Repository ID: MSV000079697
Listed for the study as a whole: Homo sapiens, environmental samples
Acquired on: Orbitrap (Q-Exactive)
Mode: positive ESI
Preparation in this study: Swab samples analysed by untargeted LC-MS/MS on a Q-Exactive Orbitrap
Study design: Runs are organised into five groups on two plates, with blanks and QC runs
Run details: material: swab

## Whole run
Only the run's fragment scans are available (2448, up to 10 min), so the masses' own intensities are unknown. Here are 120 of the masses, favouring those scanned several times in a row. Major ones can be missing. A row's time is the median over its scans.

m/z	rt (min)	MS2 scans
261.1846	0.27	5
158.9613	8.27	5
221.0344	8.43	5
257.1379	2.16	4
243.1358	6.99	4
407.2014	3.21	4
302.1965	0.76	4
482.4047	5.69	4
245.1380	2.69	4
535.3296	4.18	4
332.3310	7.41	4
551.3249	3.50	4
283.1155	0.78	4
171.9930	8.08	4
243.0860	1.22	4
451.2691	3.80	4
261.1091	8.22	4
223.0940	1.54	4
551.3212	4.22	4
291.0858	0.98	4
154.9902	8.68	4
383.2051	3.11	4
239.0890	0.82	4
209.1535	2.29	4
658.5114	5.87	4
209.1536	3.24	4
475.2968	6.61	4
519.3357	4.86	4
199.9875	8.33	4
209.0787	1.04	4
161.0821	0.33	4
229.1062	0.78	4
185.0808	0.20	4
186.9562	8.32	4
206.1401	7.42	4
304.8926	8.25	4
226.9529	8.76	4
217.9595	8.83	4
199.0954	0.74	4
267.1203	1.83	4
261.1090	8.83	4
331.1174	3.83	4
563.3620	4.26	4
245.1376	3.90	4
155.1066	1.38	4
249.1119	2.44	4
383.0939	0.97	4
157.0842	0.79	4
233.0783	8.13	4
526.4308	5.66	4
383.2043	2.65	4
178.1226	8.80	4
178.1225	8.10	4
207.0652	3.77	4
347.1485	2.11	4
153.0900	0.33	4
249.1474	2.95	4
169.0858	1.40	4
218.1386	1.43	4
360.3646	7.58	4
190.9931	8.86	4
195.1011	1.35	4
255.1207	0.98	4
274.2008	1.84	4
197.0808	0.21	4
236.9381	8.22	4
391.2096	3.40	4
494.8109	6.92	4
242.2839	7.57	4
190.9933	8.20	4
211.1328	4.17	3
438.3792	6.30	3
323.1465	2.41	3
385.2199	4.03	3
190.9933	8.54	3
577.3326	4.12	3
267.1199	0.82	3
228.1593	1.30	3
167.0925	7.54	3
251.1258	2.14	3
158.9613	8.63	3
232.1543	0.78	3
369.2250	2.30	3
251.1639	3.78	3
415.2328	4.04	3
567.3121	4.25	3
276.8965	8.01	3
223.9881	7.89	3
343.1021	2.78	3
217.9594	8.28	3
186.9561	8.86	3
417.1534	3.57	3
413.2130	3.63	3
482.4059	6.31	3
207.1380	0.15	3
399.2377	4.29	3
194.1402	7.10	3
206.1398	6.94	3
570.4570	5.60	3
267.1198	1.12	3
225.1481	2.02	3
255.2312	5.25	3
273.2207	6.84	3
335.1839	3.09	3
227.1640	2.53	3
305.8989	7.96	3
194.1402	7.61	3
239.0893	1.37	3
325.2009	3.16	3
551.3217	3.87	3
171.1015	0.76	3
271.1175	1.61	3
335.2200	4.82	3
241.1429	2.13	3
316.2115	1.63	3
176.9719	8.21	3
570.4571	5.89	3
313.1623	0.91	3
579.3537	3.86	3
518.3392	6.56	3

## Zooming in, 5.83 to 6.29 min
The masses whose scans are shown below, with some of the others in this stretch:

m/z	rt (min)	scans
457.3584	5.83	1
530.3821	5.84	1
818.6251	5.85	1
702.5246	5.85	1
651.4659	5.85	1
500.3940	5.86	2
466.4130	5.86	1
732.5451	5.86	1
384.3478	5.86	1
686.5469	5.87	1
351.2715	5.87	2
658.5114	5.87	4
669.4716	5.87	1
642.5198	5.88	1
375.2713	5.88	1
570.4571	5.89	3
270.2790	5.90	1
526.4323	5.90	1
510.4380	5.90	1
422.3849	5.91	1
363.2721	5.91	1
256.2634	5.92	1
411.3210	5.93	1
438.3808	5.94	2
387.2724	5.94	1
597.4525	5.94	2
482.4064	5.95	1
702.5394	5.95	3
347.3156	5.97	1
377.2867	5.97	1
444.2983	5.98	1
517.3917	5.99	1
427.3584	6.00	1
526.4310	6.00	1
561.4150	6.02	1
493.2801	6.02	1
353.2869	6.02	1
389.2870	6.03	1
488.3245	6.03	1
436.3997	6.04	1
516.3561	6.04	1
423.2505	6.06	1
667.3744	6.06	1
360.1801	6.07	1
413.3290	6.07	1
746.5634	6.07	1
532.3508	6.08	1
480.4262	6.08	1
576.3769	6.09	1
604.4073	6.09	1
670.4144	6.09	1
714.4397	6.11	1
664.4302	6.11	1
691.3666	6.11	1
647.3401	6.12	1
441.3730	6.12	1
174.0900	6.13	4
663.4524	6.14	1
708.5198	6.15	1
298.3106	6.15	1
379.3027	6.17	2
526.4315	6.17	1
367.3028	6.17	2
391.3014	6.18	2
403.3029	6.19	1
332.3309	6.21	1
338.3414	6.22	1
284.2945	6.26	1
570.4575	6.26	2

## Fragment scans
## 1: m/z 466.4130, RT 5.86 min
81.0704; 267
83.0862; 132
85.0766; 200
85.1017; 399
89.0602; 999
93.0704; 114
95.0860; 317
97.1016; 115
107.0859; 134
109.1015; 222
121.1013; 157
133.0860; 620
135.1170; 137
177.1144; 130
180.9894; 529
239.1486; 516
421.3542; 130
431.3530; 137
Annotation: Fragments with one fitting formula: 109.1015 C8H13+, 95.0860 C7H11+, 89.0602 C4H9O2+, 85.1017 C6H13+, 81.0704 C6H9+. No confident formula. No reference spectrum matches.

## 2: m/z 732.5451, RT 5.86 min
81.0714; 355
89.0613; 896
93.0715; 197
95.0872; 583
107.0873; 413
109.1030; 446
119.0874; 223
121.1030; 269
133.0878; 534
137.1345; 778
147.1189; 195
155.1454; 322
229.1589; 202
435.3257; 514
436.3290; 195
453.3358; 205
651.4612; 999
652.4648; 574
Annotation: Ion formula probably C36H78NO13+. The call may need more than this one scan. Some main peaks are unassigned, so the spectrum may be mixed.

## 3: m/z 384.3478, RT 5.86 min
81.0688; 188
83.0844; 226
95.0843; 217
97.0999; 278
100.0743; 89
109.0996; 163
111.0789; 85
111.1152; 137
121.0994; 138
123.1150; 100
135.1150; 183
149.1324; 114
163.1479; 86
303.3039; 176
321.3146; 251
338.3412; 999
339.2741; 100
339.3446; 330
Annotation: The ion is C23H46NO3+. This scan alone may not settle the call.

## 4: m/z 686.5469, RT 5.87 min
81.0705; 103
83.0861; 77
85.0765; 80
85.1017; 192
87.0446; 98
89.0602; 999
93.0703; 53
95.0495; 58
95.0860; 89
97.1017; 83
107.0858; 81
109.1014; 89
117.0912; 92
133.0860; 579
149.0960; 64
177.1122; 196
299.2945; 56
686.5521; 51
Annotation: Fragments with one fitting formula: 117.0912 C6H13O2+, 89.0602 C4H9O2+, 87.0446 C4H7O2+, 85.1017 C6H13+, 81.0705 C6H9+. No confident formula. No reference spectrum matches.

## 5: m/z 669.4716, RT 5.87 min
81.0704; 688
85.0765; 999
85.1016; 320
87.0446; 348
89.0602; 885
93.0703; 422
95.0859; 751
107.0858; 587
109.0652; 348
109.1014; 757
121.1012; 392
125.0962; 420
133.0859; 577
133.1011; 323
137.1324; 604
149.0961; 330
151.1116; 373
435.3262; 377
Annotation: Fragments with one fitting formula: 109.1014 C8H13+, 95.0859 C7H11+, 89.0602 C4H9O2+, 85.0765 C4H9N2+, 81.0704 C6H9+. No confident formula. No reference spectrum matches.

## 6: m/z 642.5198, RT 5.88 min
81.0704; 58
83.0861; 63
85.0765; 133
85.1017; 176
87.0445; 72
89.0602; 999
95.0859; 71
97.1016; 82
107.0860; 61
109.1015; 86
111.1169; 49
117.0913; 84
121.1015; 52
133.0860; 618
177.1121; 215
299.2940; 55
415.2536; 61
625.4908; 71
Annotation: Fragments with one fitting formula: 117.0913 C6H13O2+, 109.1015 C8H13+, 89.0602 C4H9O2+, 85.1017 C6H13+, 85.0765 C4H9N2+. No confident formula. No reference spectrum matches.

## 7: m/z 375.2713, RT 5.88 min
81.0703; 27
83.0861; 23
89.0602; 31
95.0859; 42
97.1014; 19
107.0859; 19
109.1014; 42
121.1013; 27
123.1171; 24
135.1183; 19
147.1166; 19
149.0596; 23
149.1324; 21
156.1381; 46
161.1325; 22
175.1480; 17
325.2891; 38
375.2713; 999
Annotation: Fragments with one fitting formula: 123.1171 C9H15+, 109.1014 C8H13+, 95.0859 C7H11+, 89.0602 C4H9O2+, 81.0703 C6H9+. No confident formula. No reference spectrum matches.

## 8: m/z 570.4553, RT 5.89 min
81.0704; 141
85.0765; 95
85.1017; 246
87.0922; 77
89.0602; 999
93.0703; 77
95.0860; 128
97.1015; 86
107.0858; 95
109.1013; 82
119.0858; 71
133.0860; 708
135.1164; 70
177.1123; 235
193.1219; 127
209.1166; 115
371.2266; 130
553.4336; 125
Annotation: Fragment formulas: 177.1123 C8H17O4+, 89.0602 C4H9O2+, 85.1017 C6H13+. Likely formula C29H60O9 ([M+NH4]+, ion C29H64NO9+). Likely class: Organooxygen compounds.

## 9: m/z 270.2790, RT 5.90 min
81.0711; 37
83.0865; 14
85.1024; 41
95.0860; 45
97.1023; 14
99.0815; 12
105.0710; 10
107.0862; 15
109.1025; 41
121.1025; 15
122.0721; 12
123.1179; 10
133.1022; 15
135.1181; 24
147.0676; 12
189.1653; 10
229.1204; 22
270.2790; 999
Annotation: Fragments: 107.0862 C8H11+, 95.0860 C7H11+. Ion formula probably C17H36NO+.

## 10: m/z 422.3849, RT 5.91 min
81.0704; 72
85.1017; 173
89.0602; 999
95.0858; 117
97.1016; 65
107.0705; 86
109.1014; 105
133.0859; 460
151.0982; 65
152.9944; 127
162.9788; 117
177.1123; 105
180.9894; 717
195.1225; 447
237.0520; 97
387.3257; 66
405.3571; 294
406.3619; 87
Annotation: Fragments: 405.3571 C23H49O5+, 195.1225 C8H19O5+, 85.1017 C6H13+. Tentatively 2-[2-[2-(2-pentadecoxyethoxy)ethoxy]ethoxy]ethanol, CCCCCCCCCCCCCCCOCCOCCOCCOCCO or a related isomer (C23H48O5, [M+NH4]+).
Chance of each structure for C23H48O5 [M+NH4]+: 2-[2-[2-(2-pentadecoxyethoxy)ethoxy]ethoxy]ethanol, CCCCCCCCCCCCCCCOCCOCCOCCOCCO, p=42% | not listed, p=58%

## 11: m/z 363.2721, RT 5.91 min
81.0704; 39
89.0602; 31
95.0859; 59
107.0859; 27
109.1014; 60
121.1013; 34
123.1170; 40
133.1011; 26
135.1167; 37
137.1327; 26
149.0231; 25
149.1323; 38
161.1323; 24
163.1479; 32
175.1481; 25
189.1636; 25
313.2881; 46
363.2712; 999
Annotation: Fragments with one fitting formula: 149.1323 C11H17+, 123.1170 C9H15+, 109.1014 C8H13+, 95.0859 C7H11+, 81.0704 C6H9+. No confident formula. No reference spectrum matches.

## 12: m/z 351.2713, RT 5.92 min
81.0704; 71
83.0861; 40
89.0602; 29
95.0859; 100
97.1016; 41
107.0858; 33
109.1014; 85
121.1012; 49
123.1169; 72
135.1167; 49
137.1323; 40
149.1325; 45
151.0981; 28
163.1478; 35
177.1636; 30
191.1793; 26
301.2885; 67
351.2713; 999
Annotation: Fragments with one fitting formula: 135.1167 C10H15+, 123.1169 C9H15+, 109.1014 C8H13+, 95.0859 C7H11+, 81.0704 C6H9+. Ranked ion formulas (unconfirmed): C22H39OS+, score 0.21. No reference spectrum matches.

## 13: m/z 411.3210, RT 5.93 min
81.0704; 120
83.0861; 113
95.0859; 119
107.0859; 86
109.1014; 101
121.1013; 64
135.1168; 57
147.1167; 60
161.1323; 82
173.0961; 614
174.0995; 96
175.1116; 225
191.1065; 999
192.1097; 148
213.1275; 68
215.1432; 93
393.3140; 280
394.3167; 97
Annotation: Ranked ion formulas (unconfirmed): C23H43N2O4+, score 0.89; C26H44NaO2+, score 0.10. Top candidate: [M+H]+ of C23H42N2O4. If C23H43N2O4+: fragment formulas: 191.1065 C12H15O2+, 173.0961 C12H13O+. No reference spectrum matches.

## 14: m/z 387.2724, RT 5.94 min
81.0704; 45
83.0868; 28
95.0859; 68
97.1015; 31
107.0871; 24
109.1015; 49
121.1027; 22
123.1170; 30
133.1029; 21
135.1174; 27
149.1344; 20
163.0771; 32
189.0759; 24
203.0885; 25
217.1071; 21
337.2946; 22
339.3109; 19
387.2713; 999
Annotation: Fragments with one fitting formula: 123.1170 C9H15+, 109.1015 C8H13+, 97.1015 C7H13+, 95.0859 C7H11+, 81.0704 C6H9+. Ranked ion formulas (unconfirmed): C21H39O6+, score 0.10. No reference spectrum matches.

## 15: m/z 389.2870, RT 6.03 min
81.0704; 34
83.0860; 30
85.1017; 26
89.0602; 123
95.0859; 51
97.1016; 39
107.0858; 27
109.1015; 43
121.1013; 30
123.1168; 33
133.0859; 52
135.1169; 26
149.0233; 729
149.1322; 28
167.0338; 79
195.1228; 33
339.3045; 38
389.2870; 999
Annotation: Fragments with one fitting formula: 109.1015 C8H13+, 97.1016 C7H13+, 95.0859 C7H11+, 89.0602 C4H9O2+. No confident formula. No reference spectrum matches.

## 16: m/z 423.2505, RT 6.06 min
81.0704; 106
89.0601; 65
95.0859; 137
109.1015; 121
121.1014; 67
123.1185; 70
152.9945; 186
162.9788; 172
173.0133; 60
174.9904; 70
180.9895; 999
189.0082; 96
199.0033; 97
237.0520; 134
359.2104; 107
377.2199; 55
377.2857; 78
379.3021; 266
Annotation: Assigned product ions: 180.9895 C4H6O6P+, 162.9788 C4H4O5P+, 152.9945 C3H6O5P+. Tentatively dibutyl 2-dibutoxyphosphorylbutanedioate, CCCCOC(=O)CC(C(=O)OCCCC)P(=O)(OCCCC)OCCCC or a related isomer (C20H39O7P, [M+H]+).
Chance of each structure for C20H39O7P [M+H]+: dibutyl 2-dibutoxyphosphorylbutanedioate, CCCCOC(=O)CC(C(=O)OCCCC)P(=O)(OCCCC)OCCCC, p=38% | (1,4-dioctoxy-1,4-dioxobutan-2-yl)phosphonic acid, CCCCCCCCOC(=O)CC(C(=O)OCCCCCCCC)P(=O)(O)O, p=11% | 2-dioctoxyphosphorylbutanedioic acid, CCCCCCCCOP(=O)(OCCCCCCCC)C(CC(=O)O)C(=O)O, p=3% | not listed, p=48%

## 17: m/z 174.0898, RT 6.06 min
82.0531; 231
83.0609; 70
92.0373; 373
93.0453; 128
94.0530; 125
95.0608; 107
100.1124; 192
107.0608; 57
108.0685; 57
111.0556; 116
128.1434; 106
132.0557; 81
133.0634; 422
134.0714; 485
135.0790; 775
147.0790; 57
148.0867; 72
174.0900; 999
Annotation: Fragments with one fitting formula: 134.0714 C7H8N3+, 132.0557 C7H6N3+, 107.0608 C6H7N2+, 95.0608 C5H7N2+, 83.0609 C4H7N2+. No confident formula. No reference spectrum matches.

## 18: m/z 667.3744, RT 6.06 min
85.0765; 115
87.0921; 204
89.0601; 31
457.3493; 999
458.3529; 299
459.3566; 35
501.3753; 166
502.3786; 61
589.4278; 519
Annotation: Fragments with one fitting formula: 87.0921 C4H11N2+, 85.0765 C4H9N2+. No confident formula. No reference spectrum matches.

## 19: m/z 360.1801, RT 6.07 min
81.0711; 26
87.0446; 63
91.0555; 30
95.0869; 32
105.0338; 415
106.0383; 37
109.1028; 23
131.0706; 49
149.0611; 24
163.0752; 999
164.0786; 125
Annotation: Assigned product ions: 163.0752 C10H11O2+, 105.0338 C7H5O+, 87.0446 C4H7O2+. [M+NH4]+ of C20H22O5; best candidate, uncertain: Di(propylene glycol) dibenzoate, CC(COCC(C)OC(=O)c1ccccc1)OC(=O)c1ccccc1. Likely class: Benzene and substituted derivatives.
Chance of each structure for C20H22O5 [M+NH4]+: Di(propylene glycol) dibenzoate, CC(COCC(C)OC(=O)c1ccccc1)OC(=O)c1ccccc1, p=62% | 2-(2-benzoyloxypropoxy)propyl benzoate, CC(COC(=O)c1ccccc1)OCC(C)OC(=O)c1ccccc1, p=14% | 2-(1-benzoyloxypropan-2-yloxy)propyl benzoate, CC(COC(=O)c1ccccc1)OC(C)COC(=O)c1ccccc1, p=6% | 3-(3-benzoyloxypropoxy)propyl benzoate, O=C(OCCCOCCCOC(=O)c1ccccc1)c1ccccc1, p=4% | not listed, p=14%

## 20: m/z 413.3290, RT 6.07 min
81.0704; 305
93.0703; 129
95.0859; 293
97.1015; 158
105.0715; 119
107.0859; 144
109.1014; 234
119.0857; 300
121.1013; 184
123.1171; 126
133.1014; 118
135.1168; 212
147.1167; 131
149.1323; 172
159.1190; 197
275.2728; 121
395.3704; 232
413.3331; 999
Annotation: Fragments with one fitting formula: 135.1168 C10H15+, 119.0857 C9H11+, 109.1014 C8H13+, 95.0859 C7H11+, 81.0704 C6H9+. No confident formula. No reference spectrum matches.

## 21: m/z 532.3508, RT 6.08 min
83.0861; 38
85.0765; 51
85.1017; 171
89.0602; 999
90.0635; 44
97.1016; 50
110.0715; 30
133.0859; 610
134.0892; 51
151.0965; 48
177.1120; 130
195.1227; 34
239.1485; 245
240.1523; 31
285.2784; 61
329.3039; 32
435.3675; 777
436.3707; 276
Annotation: Assigned product ions: 435.3675 C24H51O6+, 285.2784 C18H37O2+, 239.1485 C10H23O6+, 177.1120 C8H17O4+, 89.0602 C4H9O2+, 85.1017 C6H13+. Tentatively CCCCCCCCCCCCCCOCCOCCOCCOCCOCCOS(=O)(=O)O or a related isomer (C24H50O9S, [M+NH4]+).

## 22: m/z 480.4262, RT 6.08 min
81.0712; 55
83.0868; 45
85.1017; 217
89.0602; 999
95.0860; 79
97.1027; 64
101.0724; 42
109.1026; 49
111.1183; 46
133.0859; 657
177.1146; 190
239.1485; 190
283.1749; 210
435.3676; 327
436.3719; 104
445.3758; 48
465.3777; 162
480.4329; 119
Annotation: Fragments: 435.3676 C24H51O6+, 239.1485 C10H23O6+, 95.0860 C7H11+, 85.1017 C6H13+. Tentatively 2-[2-[2-[2-(2-hexadecoxyethoxy)ethoxy]ethoxy]ethoxy]ethanol, CCCCCCCCCCCCCCCCOCCOCCOCCOCCOCCO or a related isomer (C26H54O6, [M+NH4]+).

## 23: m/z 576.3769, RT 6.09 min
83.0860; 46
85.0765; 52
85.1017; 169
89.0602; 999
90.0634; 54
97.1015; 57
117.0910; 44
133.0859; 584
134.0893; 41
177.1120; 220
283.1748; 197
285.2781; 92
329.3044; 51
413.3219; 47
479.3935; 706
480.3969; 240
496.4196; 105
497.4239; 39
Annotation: Neutral losses: SO3 to 496.4196. Tentatively CCCCCCCCCCCCCCOCCOCCOCCOCCOCCOCCOS(=O)(=O)O or a related isomer (C26H54O10S, [M+NH4]+). Likely class: Organic sulfuric acids and derivatives.

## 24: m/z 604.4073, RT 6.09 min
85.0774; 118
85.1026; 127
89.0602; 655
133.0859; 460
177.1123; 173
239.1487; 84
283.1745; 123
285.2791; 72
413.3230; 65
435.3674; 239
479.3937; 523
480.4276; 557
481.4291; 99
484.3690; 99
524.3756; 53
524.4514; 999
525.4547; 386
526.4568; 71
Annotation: Neutral losses: SO3 to 524.4514. Ion formula probably C28H62NO10S+. The call may need more than this one scan.

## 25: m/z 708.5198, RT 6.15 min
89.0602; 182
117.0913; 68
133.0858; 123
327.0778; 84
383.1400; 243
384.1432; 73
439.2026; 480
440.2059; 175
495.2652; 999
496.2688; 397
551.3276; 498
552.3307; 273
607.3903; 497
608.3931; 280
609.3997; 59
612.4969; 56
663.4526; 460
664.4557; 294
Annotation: Fragments with one fitting formula: 117.0913 C6H13O2+, 89.0602 C4H9O2+. No confident formula. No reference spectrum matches.

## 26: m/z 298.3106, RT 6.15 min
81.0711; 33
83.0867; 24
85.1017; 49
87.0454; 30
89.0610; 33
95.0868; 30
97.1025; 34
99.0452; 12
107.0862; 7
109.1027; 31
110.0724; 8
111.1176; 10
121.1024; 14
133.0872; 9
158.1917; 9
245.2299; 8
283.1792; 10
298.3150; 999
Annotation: Fragments with one fitting formula: 111.1176 C8H15+, 85.1017 C6H13+. No confident formula. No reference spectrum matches.

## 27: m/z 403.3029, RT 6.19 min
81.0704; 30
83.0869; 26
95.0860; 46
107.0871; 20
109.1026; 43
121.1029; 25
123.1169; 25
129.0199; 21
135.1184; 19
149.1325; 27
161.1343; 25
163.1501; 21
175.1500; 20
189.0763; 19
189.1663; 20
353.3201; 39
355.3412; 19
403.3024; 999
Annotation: Fragments with one fitting formula: 149.1325 C11H17+, 123.1169 C9H15+, 95.0860 C7H11+, 81.0704 C6H9+. No confident formula. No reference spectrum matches.

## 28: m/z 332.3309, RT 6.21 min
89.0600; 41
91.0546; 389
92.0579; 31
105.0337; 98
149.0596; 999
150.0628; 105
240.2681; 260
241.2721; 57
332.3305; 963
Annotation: Fragment formulas: 240.2681 C16H34N+, 91.0546 C7H7+. The ion is C23H42N+.

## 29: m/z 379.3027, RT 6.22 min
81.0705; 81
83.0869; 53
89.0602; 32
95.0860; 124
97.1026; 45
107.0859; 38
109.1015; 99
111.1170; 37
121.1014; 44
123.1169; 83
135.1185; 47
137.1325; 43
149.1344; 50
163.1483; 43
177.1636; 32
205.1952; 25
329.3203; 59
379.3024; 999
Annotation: Fragments with one fitting formula: 163.1483 C12H19+, 123.1169 C9H15+, 109.1015 C8H13+, 95.0860 C7H11+, 81.0705 C6H9+. No confident formula. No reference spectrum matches.

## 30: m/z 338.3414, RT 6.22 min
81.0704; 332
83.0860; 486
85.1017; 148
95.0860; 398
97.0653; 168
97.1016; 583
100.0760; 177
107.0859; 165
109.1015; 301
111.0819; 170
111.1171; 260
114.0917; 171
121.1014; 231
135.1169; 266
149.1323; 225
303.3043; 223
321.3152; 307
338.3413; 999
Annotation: Neutral losses: NH3 to 321.3152, H2O + NH3 to 303.3043. Peaks explained: 97.1016 C7H13+, 95.0860 C7H11+, 83.0860 C6H11+, 81.0704 C6H9+. Likely formula C22H43NO ([M+H]+, ion C22H44NO+). Likely class: Fatty Acyls.

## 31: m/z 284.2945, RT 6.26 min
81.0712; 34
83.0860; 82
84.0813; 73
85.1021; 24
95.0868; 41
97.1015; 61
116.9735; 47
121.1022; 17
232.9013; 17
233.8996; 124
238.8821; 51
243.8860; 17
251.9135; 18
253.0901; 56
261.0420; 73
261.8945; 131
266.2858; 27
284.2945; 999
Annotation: Fragments: 266.2858 C18H36N+, 97.1015 C7H13+, 84.0813 C5H10N+, 83.0860 C6H11+. Likely formula C18H37NO ([M+H]+, ion C18H38NO+).

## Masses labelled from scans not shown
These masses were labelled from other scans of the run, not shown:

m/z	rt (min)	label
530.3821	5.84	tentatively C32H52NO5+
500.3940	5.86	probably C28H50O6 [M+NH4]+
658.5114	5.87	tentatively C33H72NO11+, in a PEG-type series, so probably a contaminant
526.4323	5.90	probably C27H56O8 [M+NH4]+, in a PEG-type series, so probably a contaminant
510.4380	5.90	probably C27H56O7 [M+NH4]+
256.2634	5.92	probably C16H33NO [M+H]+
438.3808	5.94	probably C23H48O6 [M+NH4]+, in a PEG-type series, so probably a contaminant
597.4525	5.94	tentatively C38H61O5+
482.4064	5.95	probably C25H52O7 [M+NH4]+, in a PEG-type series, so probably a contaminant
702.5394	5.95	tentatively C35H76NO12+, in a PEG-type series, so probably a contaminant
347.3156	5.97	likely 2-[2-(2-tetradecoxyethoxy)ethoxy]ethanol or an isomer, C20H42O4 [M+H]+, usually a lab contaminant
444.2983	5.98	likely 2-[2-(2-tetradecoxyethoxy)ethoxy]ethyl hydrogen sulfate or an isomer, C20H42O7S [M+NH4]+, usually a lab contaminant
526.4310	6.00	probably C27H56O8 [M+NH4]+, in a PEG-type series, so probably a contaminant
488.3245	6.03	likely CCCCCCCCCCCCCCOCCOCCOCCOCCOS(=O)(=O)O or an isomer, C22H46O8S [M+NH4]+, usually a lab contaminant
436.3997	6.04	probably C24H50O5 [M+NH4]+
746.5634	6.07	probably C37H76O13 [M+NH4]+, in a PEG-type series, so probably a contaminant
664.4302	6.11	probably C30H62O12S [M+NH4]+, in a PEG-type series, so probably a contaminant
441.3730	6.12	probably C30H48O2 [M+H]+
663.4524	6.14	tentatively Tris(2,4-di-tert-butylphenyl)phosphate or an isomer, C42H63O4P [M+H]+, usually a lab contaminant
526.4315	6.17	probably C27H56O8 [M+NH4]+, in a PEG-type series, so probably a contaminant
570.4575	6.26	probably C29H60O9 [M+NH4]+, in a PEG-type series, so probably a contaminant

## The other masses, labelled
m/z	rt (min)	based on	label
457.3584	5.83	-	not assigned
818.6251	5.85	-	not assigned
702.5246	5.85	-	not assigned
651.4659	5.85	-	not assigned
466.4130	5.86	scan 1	not assigned
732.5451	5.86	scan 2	tentatively C36H78NO13+ (the spectrum may be mixed)
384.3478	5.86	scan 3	probably C23H46NO3+
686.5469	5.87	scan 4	not assigned
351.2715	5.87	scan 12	not assigned
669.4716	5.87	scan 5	not assigned
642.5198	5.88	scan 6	not assigned
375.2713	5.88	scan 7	not assigned
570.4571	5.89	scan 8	probably C29H60O9 [M+NH4]+, in a PEG-type series, so probably a contaminant
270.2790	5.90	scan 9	tentatively C17H36NO+
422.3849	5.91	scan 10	tentatively 2-[2-[2-(2-pentadecoxyethoxy)ethoxy]ethoxy]ethanol or an isomer, C23H48O5 [M+NH4]+, usually a lab contaminant
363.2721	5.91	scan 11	not assigned
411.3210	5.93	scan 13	not assigned
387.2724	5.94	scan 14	not assigned
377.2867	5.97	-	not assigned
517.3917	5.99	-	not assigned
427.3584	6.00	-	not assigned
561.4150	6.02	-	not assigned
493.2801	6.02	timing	probably [M+Na]+ of the molecule that gives 488.3245 (likely CCCCCCCCCCCCCCOCCOCCOCCOCCOS(=O)(=O)O or an isomer), usually a lab contaminant
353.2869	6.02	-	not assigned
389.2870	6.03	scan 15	not assigned
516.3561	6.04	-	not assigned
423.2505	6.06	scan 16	tentatively dibutyl 2-dibutoxyphosphorylbutanedioate or an isomer, C20H39O7P [M+H]+, usually a lab contaminant
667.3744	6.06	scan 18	not assigned
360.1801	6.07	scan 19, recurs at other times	tentatively Di(propylene glycol) dibenzoate, C20H22O5 [M+NH4]+, usually a lab contaminant (perhaps background, or a peak's tail)
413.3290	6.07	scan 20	not assigned
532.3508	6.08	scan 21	tentatively CCCCCCCCCCCCCCOCCOCCOCCOCCOCCOS(=O)(=O)O or an isomer, C24H50O9S [M+NH4]+, usually a lab contaminant
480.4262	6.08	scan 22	tentatively 2-[2-[2-[2-(2-hexadecoxyethoxy)ethoxy]ethoxy]ethoxy]ethanol or an isomer, C26H54O6 [M+NH4]+, usually a lab contaminant
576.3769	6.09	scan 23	tentatively CCCCCCCCCCCCCCOCCOCCOCCOCCOCCOCCOS(=O)(=O)O or an isomer, C26H54O10S [M+NH4]+, usually a lab contaminant
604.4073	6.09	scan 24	tentatively C28H62NO10S+
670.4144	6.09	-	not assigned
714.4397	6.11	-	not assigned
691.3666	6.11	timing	probably [M+2Na-H]+ of the molecule that gives 664.4302 (C30H62O12S), in a PEG-type series, so probably a contaminant
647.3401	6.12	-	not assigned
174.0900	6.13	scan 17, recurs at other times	not assigned (perhaps background, or a peak's tail)
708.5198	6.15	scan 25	not assigned
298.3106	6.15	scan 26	not assigned
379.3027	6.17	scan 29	not assigned
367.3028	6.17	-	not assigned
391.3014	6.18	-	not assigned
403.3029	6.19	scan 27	not assigned
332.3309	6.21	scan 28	probably C23H42N+
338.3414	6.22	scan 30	probably C22H43NO [M+H]+
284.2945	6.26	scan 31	probably C18H37NO [M+H]+

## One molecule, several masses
- At 6.03 min, 2 masses probably come from one molecule, likely CCCCCCCCCCCCCCOCCOCCOCCOCCOS(=O)(=O)O or an isomer (C22H46O8S), usually a lab contaminant: 488.3245 [M+NH4]+ and 493.2801 [M+Na]+.
- At 6.11 min, 2 masses probably come from one molecule, C30H62O12S, in a PEG-type series, so probably a contaminant: 664.4302 [M+NH4]+ and 691.3666 [M+2Na-H]+.